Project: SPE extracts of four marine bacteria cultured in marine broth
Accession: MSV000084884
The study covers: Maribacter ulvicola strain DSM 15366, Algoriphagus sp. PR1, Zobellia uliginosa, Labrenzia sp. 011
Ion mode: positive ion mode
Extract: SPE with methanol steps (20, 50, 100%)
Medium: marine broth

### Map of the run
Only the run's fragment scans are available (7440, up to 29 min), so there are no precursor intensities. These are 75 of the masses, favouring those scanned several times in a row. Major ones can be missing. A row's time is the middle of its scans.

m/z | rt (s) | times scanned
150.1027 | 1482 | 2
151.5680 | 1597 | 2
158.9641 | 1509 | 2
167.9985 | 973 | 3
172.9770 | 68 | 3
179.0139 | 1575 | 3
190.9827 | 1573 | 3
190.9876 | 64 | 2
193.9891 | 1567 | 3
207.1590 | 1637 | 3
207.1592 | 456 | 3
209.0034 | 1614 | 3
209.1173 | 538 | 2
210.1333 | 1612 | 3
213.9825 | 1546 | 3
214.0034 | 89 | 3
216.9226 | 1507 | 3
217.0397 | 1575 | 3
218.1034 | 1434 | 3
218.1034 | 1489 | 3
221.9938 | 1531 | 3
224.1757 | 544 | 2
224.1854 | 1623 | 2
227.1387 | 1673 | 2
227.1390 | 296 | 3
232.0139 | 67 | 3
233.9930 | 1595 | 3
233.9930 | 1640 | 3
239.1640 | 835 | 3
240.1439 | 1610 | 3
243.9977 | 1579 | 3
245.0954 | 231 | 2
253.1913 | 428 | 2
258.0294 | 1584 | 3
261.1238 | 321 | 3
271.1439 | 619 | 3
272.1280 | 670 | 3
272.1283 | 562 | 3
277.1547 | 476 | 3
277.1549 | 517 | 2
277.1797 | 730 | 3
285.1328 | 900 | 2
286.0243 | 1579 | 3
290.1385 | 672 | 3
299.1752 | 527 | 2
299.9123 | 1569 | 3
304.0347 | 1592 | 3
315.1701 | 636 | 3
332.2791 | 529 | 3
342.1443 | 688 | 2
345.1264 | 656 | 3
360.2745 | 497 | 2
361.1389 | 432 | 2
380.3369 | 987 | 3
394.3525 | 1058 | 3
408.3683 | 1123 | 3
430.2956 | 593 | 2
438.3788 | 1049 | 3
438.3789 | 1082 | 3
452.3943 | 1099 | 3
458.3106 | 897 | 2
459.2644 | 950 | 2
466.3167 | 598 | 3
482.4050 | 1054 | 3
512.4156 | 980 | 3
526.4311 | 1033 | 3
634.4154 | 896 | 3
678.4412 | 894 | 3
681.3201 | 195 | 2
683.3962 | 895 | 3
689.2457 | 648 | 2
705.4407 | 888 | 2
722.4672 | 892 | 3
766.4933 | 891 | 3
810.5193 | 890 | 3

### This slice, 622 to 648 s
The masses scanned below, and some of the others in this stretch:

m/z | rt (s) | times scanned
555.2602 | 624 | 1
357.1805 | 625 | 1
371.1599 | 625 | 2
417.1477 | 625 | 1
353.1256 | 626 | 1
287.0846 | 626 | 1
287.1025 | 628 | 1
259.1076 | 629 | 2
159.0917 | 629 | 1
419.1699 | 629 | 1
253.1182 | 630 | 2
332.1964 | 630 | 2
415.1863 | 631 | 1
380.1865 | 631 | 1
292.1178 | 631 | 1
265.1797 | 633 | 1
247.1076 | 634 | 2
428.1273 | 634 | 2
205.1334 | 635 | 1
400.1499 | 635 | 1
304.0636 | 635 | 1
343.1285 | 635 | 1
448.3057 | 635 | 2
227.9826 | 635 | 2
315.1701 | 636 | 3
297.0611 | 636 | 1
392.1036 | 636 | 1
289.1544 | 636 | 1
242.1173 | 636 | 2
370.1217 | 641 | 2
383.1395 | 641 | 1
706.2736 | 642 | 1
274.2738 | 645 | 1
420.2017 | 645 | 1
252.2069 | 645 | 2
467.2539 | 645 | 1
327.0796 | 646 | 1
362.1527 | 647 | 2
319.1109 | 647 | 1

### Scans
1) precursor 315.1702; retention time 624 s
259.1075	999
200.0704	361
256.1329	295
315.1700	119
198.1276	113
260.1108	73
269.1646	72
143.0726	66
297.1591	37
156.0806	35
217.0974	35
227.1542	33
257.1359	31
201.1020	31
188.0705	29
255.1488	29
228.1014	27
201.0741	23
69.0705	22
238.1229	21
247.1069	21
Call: Composition C18H23N2O3+; not identified further. Estimated probability 1.00.
Peak assignments: 198.1276 C14H16N+ | 200.0704 C12H10NO2+ | 256.1329 C16H18NO2+ (C2H5NO lost) | 259.1075 C14H15N2O3+ (C4H8 lost) | 269.1646 C17H21N2O+ (CH2O2 lost) | 315.1700 C18H23N2O3+ precursor

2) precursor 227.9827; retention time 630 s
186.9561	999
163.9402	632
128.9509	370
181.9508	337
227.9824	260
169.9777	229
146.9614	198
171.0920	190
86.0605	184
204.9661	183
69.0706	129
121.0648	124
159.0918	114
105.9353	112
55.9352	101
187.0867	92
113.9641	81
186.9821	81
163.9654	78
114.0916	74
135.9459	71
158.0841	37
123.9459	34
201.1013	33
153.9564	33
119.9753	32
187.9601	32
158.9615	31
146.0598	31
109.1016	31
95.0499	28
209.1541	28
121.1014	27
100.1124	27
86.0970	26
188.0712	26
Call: Ion formula probably C5H8ClNO5P+. Estimated probability 0.58.
Peak assignments: 86.0605 C4H8NO+ | 128.9509 CH3ClO3P+ (C4H5NO2 lost) | 146.9614 CH5ClO4P+ (C4H3NO lost) | 169.9777 C3H6ClNO3P+ (C2H2O2 lost) | 186.9561 C3H5ClO5P+ (C2H3N lost) | 227.9824 C5H8ClNO5P+ precursor

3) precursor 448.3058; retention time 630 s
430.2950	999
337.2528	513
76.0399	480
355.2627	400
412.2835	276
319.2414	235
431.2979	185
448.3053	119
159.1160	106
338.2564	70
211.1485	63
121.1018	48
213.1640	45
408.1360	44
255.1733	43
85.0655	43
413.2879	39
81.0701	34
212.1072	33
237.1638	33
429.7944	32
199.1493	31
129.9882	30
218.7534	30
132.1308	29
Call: Composition C26H42NO5+; not identified further. Estimated probability 1.00. Likely class: Steroids and steroid derivatives.
Peak assignments: 76.0399 C2H6NO2+ | 85.0655 C5H9O+ | 121.1018 C9H13+ | 159.1160 C12H15+ | 211.1485 C16H19+ | 213.1640 C16H21+ | 255.1733 C18H23O+ | 319.2414 C24H31+ | 337.2528 C24H33O+ | 355.2627 C24H35O2+ (C2H7NO3 lost) | 412.2835 C26H38NO3+ (2 H2O lost) | 430.2950 C26H40NO4+ (H2O lost) | 448.3053 C26H42NO5+ precursor

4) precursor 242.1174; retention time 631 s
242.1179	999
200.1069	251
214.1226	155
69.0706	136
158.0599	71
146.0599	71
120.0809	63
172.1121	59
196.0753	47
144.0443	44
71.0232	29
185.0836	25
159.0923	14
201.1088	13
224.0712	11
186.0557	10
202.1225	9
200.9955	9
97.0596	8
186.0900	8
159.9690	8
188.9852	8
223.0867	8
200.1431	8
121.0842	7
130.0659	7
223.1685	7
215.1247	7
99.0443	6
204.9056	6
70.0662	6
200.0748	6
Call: Composition C15H16NO2+; not identified further. Estimated probability 0.99.
Peak assignments: 69.0706 C5H9+ | 120.0809 C8H10N+ | 144.0443 C9H6NO+ (C6H10O lost) | 146.0599 C9H8NO+ (C6H8O lost) | 158.0599 C10H8NO+ (C5H8O lost) | 172.1121 C12H14N+ (C3H2O2 lost) | 186.0557 C11H8NO2+ (C4H8 lost) | 196.0753 C13H10NO+ (C2H6O lost) | 200.1069 C13H14NO+ (C2H2O lost) | 214.1226 C14H16NO+ (CO lost) | 242.1179 C15H16NO2+ precursor

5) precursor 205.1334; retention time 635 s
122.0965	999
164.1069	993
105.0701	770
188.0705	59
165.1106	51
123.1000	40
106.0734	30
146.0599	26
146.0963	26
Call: Composition C12H17N2O+; not identified further. Estimated probability 1.00.
Peak assignments: 105.0701 C8H9+ | 122.0965 C8H12N+ (C4H5NO lost) | 164.1069 C10H14NO+ (C2H3N lost)

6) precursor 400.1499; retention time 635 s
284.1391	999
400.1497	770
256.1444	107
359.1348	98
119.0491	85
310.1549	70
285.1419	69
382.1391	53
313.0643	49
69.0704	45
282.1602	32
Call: Formula candidates: C18H21F3N3O4+ 0.81. If right, neutral C18H20F3N3O4, [M+H]+. Assuming C18H21F3N3O4+: fragments: 382.1391 C18H19F3N3O3+, 119.0491 C8H7O+, 69.0704 C5H9+.

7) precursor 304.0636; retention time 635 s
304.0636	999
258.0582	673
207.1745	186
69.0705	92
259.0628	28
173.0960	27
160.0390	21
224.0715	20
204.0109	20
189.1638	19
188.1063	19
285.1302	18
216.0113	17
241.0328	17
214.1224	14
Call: Ion C15H14NO4S+, likely [M+H]+ of C15H13NO4S; structure open. Estimated probability 0.86.
Peak assignments: 69.0705 C5H9+ | 258.0582 C14H12NO2S+ (CH2O2 lost) | 304.0636 C15H14NO4S+ precursor

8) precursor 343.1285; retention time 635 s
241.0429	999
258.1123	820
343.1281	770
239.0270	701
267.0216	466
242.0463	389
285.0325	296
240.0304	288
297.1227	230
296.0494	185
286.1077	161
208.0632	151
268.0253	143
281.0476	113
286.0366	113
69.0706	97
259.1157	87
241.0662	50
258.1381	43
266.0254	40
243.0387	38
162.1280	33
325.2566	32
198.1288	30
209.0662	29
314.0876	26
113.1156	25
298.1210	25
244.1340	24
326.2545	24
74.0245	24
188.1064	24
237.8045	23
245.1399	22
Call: Neutral losses: CH2O2 to 297.1227. By mass alone: 69.0706 C5H9+.

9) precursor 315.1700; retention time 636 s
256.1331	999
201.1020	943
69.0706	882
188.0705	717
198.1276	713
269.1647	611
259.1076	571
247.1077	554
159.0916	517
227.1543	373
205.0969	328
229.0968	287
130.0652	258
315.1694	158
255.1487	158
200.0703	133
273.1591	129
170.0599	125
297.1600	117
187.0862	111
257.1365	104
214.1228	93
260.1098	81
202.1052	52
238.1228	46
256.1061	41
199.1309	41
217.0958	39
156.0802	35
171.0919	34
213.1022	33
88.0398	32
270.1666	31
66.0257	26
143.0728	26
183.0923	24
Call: Composition C18H23N2O3+; not identified further. Estimated probability 1.00.
Peak assignments: 69.0706 C5H9+ | 130.0652 C9H8N+ | 159.0916 C10H11N2+ | 170.0599 C11H8NO+ | 187.0862 C11H11N2O+ | 188.0705 C11H10NO2+ | 198.1276 C14H16N+ | 200.0703 C12H10NO2+ | 201.1020 C12H13N2O+ | 205.0969 C11H13N2O2+ | 214.1228 C14H16NO+ | 227.1543 C15H19N2+ (C3H4O3 lost) | 229.0968 C13H13N2O2+ (C5H10O lost) | 238.1228 C16H16NO+ (C2H7NO2 lost) | 247.1077 C13H15N2O3+ (C5H8 lost) | 255.1487 C16H19N2O+ (C2H4O2 lost) | 256.1331 C16H18NO2+ (C2H5NO lost) | 259.1076 C14H15N2O3+ (C4H8 lost) | 269.1647 C17H21N2O+ (CH2O2 lost) | 273.1591 C16H21N2O2+ (C2H2O lost) | 297.1600 C18H21N2O2+ (H2O lost) | 315.1694 C18H23N2O3+ precursor

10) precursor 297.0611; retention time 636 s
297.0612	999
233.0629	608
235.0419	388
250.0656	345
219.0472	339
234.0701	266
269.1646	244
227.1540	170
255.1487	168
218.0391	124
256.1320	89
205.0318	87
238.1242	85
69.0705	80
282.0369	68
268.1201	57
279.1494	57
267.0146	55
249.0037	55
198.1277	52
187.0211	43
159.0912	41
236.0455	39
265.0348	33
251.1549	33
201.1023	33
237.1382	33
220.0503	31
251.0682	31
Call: Ion formula probably C14H17O3S2+. Estimated probability 0.67.
Peak assignments: 69.0705 C5H9+ | 187.0211 C11H7OS+ | 205.0318 C11H9O2S+ (C3H8OS lost) | 218.0391 C12H10O2S+• | 219.0472 C12H11O2S+ (C2H6OS lost) | 233.0629 C13H13O2S+ (CH4OS lost) | 234.0701 C13H14O2S+• | 235.0419 C12H11O3S+ (C2H6S lost) | 249.0037 C12H9O2S2+ | 250.0656 C13H14O3S+• | 265.0348 C13H13O2S2+ (CH4O lost) | 267.0146 C12H11O3S2+ (C2H6 lost) | 282.0369 C13H14O3S2+• | 297.0612 C14H17O3S2+ precursor

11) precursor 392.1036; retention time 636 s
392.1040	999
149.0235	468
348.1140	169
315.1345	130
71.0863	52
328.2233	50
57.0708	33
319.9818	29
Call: Neutral losses: CO2 to 348.1140. By mass alone: 71.0863 C5H11+, 57.0708 C4H9+.

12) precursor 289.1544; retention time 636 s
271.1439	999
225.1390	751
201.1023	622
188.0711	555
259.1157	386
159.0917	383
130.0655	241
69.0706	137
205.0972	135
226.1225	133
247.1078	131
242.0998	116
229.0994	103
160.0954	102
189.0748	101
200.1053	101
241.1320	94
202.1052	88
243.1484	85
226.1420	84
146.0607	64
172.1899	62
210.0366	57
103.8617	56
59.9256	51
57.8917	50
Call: [M+H]+ of C16H20N2O3; a weak lead is Trp-C5:0, CCCCC(=O)NC(Cc1c[nH]c2ccccc12)C(=O)O or something close to it. Estimated probability 0.58.
Structure candidates for C16H20N2O3 [M+H]+, most likely first: Trp-C5:0, CCCCC(=O)NC(Cc1c[nH]c2ccccc12)C(=O)O 24% | N-(2-methylbutanoyl)-tryptophan, CCC(C)C(=O)NC(Cc1c[nH]c2ccccc12)C(=O)O 12% | 3-(1H-indol-3-yl)-2-(3-methylbutanoylamino)propanoic acid, CC(C)CC(=O)NC(Cc1c[nH]c2ccccc12)C(=O)O (in silico) 10% | not listed 54%
Peak assignments: 69.0706 C5H9+ | 130.0655 C9H8N+ | 146.0607 C9H8NO+ | 159.0917 C10H11N2+ | 188.0711 C11H10NO2+ | 201.1023 C12H13N2O+ (C4H8O2 lost) | 205.0972 C11H13N2O2+ (C5H8O lost) | 225.1390 C15H17N2+ (CH2O2 + H2O lost) | 226.1225 C15H16NO+ (CH5NO2 lost) | 243.1484 C15H19N2O+ (CH2O2 lost) | 247.1078 C13H15N2O3+ (C3H6 lost) | 271.1439 C16H19N2O2+ (H2O lost)

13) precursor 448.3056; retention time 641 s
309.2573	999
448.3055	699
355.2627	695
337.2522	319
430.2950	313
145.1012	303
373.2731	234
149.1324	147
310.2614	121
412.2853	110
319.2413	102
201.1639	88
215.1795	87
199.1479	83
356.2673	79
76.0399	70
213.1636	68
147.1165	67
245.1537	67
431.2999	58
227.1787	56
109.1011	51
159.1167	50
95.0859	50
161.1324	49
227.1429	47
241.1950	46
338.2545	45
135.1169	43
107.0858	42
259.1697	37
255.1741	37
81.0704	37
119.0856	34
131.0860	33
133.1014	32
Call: Composition C26H42NO5+; not identified further. Estimated probability 1.00.
Peak assignments: 76.0399 C2H6NO2+ | 95.0859 C7H11+ | 107.0858 C8H11+ | 109.1011 C8H13+ | 135.1169 C10H15+ | 145.1012 C11H13+ | 147.1165 C11H15+ | 149.1324 C11H17+ | 159.1167 C12H15+ | 161.1324 C12H17+ | 199.1479 C15H19+ | 201.1639 C15H21+ | 213.1636 C16H21+ | 215.1795 C16H23+ | 227.1429 C16H19O+ | 227.1787 C17H23+ | 241.1950 C18H25+ | 245.1537 C16H21O2+ | 309.2573 C23H33+ | 319.2413 C24H31+ | 337.2522 C24H33O+ | 355.2627 C24H35O2+ (C2H7NO3 lost) | 373.2731 C24H37O3+ (C2H5NO2 lost) | 412.2853 C26H38NO3+ (2 H2O lost) | 430.2950 C26H40NO4+ (H2O lost) | 448.3055 C26H42NO5+ precursor

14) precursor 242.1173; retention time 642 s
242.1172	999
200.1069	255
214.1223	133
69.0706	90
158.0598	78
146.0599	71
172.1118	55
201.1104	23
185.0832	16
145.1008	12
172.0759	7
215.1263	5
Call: Composition C15H16NO2+; not identified further. Estimated probability 0.99.
Peak assignments: 69.0706 C5H9+ | 145.1008 C11H13+ (C4H3NO2 lost) | 146.0599 C9H8NO+ (C6H8O lost) | 158.0598 C10H8NO+ (C5H8O lost) | 172.1118 C12H14N+ (C3H2O2 lost) | 200.1069 C13H14NO+ (C2H2O lost) | 214.1223 C14H16NO+ (CO lost) | 242.1172 C15H16NO2+ precursor

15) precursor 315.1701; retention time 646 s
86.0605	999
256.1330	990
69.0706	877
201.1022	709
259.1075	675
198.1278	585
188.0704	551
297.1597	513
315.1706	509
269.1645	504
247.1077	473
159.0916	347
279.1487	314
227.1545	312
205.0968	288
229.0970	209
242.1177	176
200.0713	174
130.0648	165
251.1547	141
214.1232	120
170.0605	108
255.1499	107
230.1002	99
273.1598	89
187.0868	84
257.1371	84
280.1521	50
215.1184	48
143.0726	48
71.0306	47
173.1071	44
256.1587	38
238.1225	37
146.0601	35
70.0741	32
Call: Ion C18H23N2O3+, likely [M+H]+ of C18H22N2O3; structure open. Estimated probability 0.96.
Structure candidates for C18H22N2O3 [M+H]+, most likely first: Ac-r-N-DMAT, C=CC(C)(C)n1cc(CC(NC(C)=O)C(=O)O)c2ccccc21 27% | not listed 73%
Peak assignments: 69.0706 C5H9+ | 86.0605 C4H8NO+ | 130.0648 C9H8N+ | 159.0916 C10H11N2+ | 170.0605 C11H8NO+ | 173.1071 C11H13N2+ | 187.0868 C11H11N2O+ | 188.0704 C11H10NO2+ | 198.1278 C14H16N+ | 200.0713 C12H10NO2+ | 201.1022 C12H13N2O+ | 205.0968 C11H13N2O2+ | 214.1232 C14H16NO+ | 215.1184 C13H15N2O+ | 227.1545 C15H19N2+ (C3H4O3 lost) | 229.0970 C13H13N2O2+ (C5H10O lost) | 242.1177 C15H16NO2+ (C3H7NO lost) | 247.1077 C13H15N2O3+ (C5H8 lost) | 251.1547 C17H19N2+ (CH2O2 + H2O lost) | 255.1499 C16H19N2O+ (C2H4O2 lost) | 256.1330 C16H18NO2+ (C2H5NO lost) | 259.1075 C14H15N2O3+ (C4H8 lost) | 269.1645 C17H21N2O+ (CH2O2 lost) | 273.1598 C16H21N2O2+ (C2H2O lost) | 279.1487 C18H19N2O+ (2 H2O lost) | 297.1597 C18H21N2O2+ (H2O lost) | 315.1706 C18H23N2O3+ precursor

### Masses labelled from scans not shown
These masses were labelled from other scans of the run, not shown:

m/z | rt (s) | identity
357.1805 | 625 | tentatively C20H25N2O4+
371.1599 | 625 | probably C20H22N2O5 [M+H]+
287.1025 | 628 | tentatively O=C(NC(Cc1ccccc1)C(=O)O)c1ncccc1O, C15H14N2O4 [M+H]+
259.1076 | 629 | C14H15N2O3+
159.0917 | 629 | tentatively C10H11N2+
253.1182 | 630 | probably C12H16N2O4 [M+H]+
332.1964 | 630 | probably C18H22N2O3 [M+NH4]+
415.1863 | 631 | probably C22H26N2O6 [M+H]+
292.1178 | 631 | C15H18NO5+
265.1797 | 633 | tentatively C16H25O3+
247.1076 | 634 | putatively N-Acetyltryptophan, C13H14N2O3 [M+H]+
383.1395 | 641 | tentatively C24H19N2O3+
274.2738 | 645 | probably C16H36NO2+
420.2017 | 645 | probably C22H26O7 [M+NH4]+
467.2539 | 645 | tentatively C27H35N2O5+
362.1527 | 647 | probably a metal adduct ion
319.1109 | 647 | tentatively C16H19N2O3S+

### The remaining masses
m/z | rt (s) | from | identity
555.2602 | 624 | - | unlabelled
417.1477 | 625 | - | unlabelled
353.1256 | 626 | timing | probably [M+K]+ of the molecule that gives 332.1964 (C18H22N2O3)
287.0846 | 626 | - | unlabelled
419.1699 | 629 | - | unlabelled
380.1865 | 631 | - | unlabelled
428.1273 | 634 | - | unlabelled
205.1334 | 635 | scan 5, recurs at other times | C12H17N2O+ (perhaps background, or a peak's tail)
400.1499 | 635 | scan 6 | unlabelled
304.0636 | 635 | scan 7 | probably C15H13NO4S [M+H]+
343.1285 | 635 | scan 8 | unlabelled
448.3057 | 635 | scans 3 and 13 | C26H42NO5+
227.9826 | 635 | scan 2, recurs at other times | tentatively C5H8ClNO5P+ (perhaps background, or a peak's tail)
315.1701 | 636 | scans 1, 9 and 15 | probably C18H22N2O3 [M+H]+
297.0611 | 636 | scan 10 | tentatively C14H17O3S2+
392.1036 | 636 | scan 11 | unlabelled
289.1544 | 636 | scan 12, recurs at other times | tentatively Trp-C5:0 or an isomer, C16H20N2O3 [M+H]+ (perhaps background, or a peak's tail)
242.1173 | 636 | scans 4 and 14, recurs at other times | C15H16NO2+ (perhaps background, or a peak's tail)
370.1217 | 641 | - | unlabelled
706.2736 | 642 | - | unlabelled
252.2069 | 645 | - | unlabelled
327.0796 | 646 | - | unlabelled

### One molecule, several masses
- At 630 s, 2 masses probably come from one molecule, C18H22N2O3: 332.1964 [M+NH4]+ and 353.1256 [M+K]+.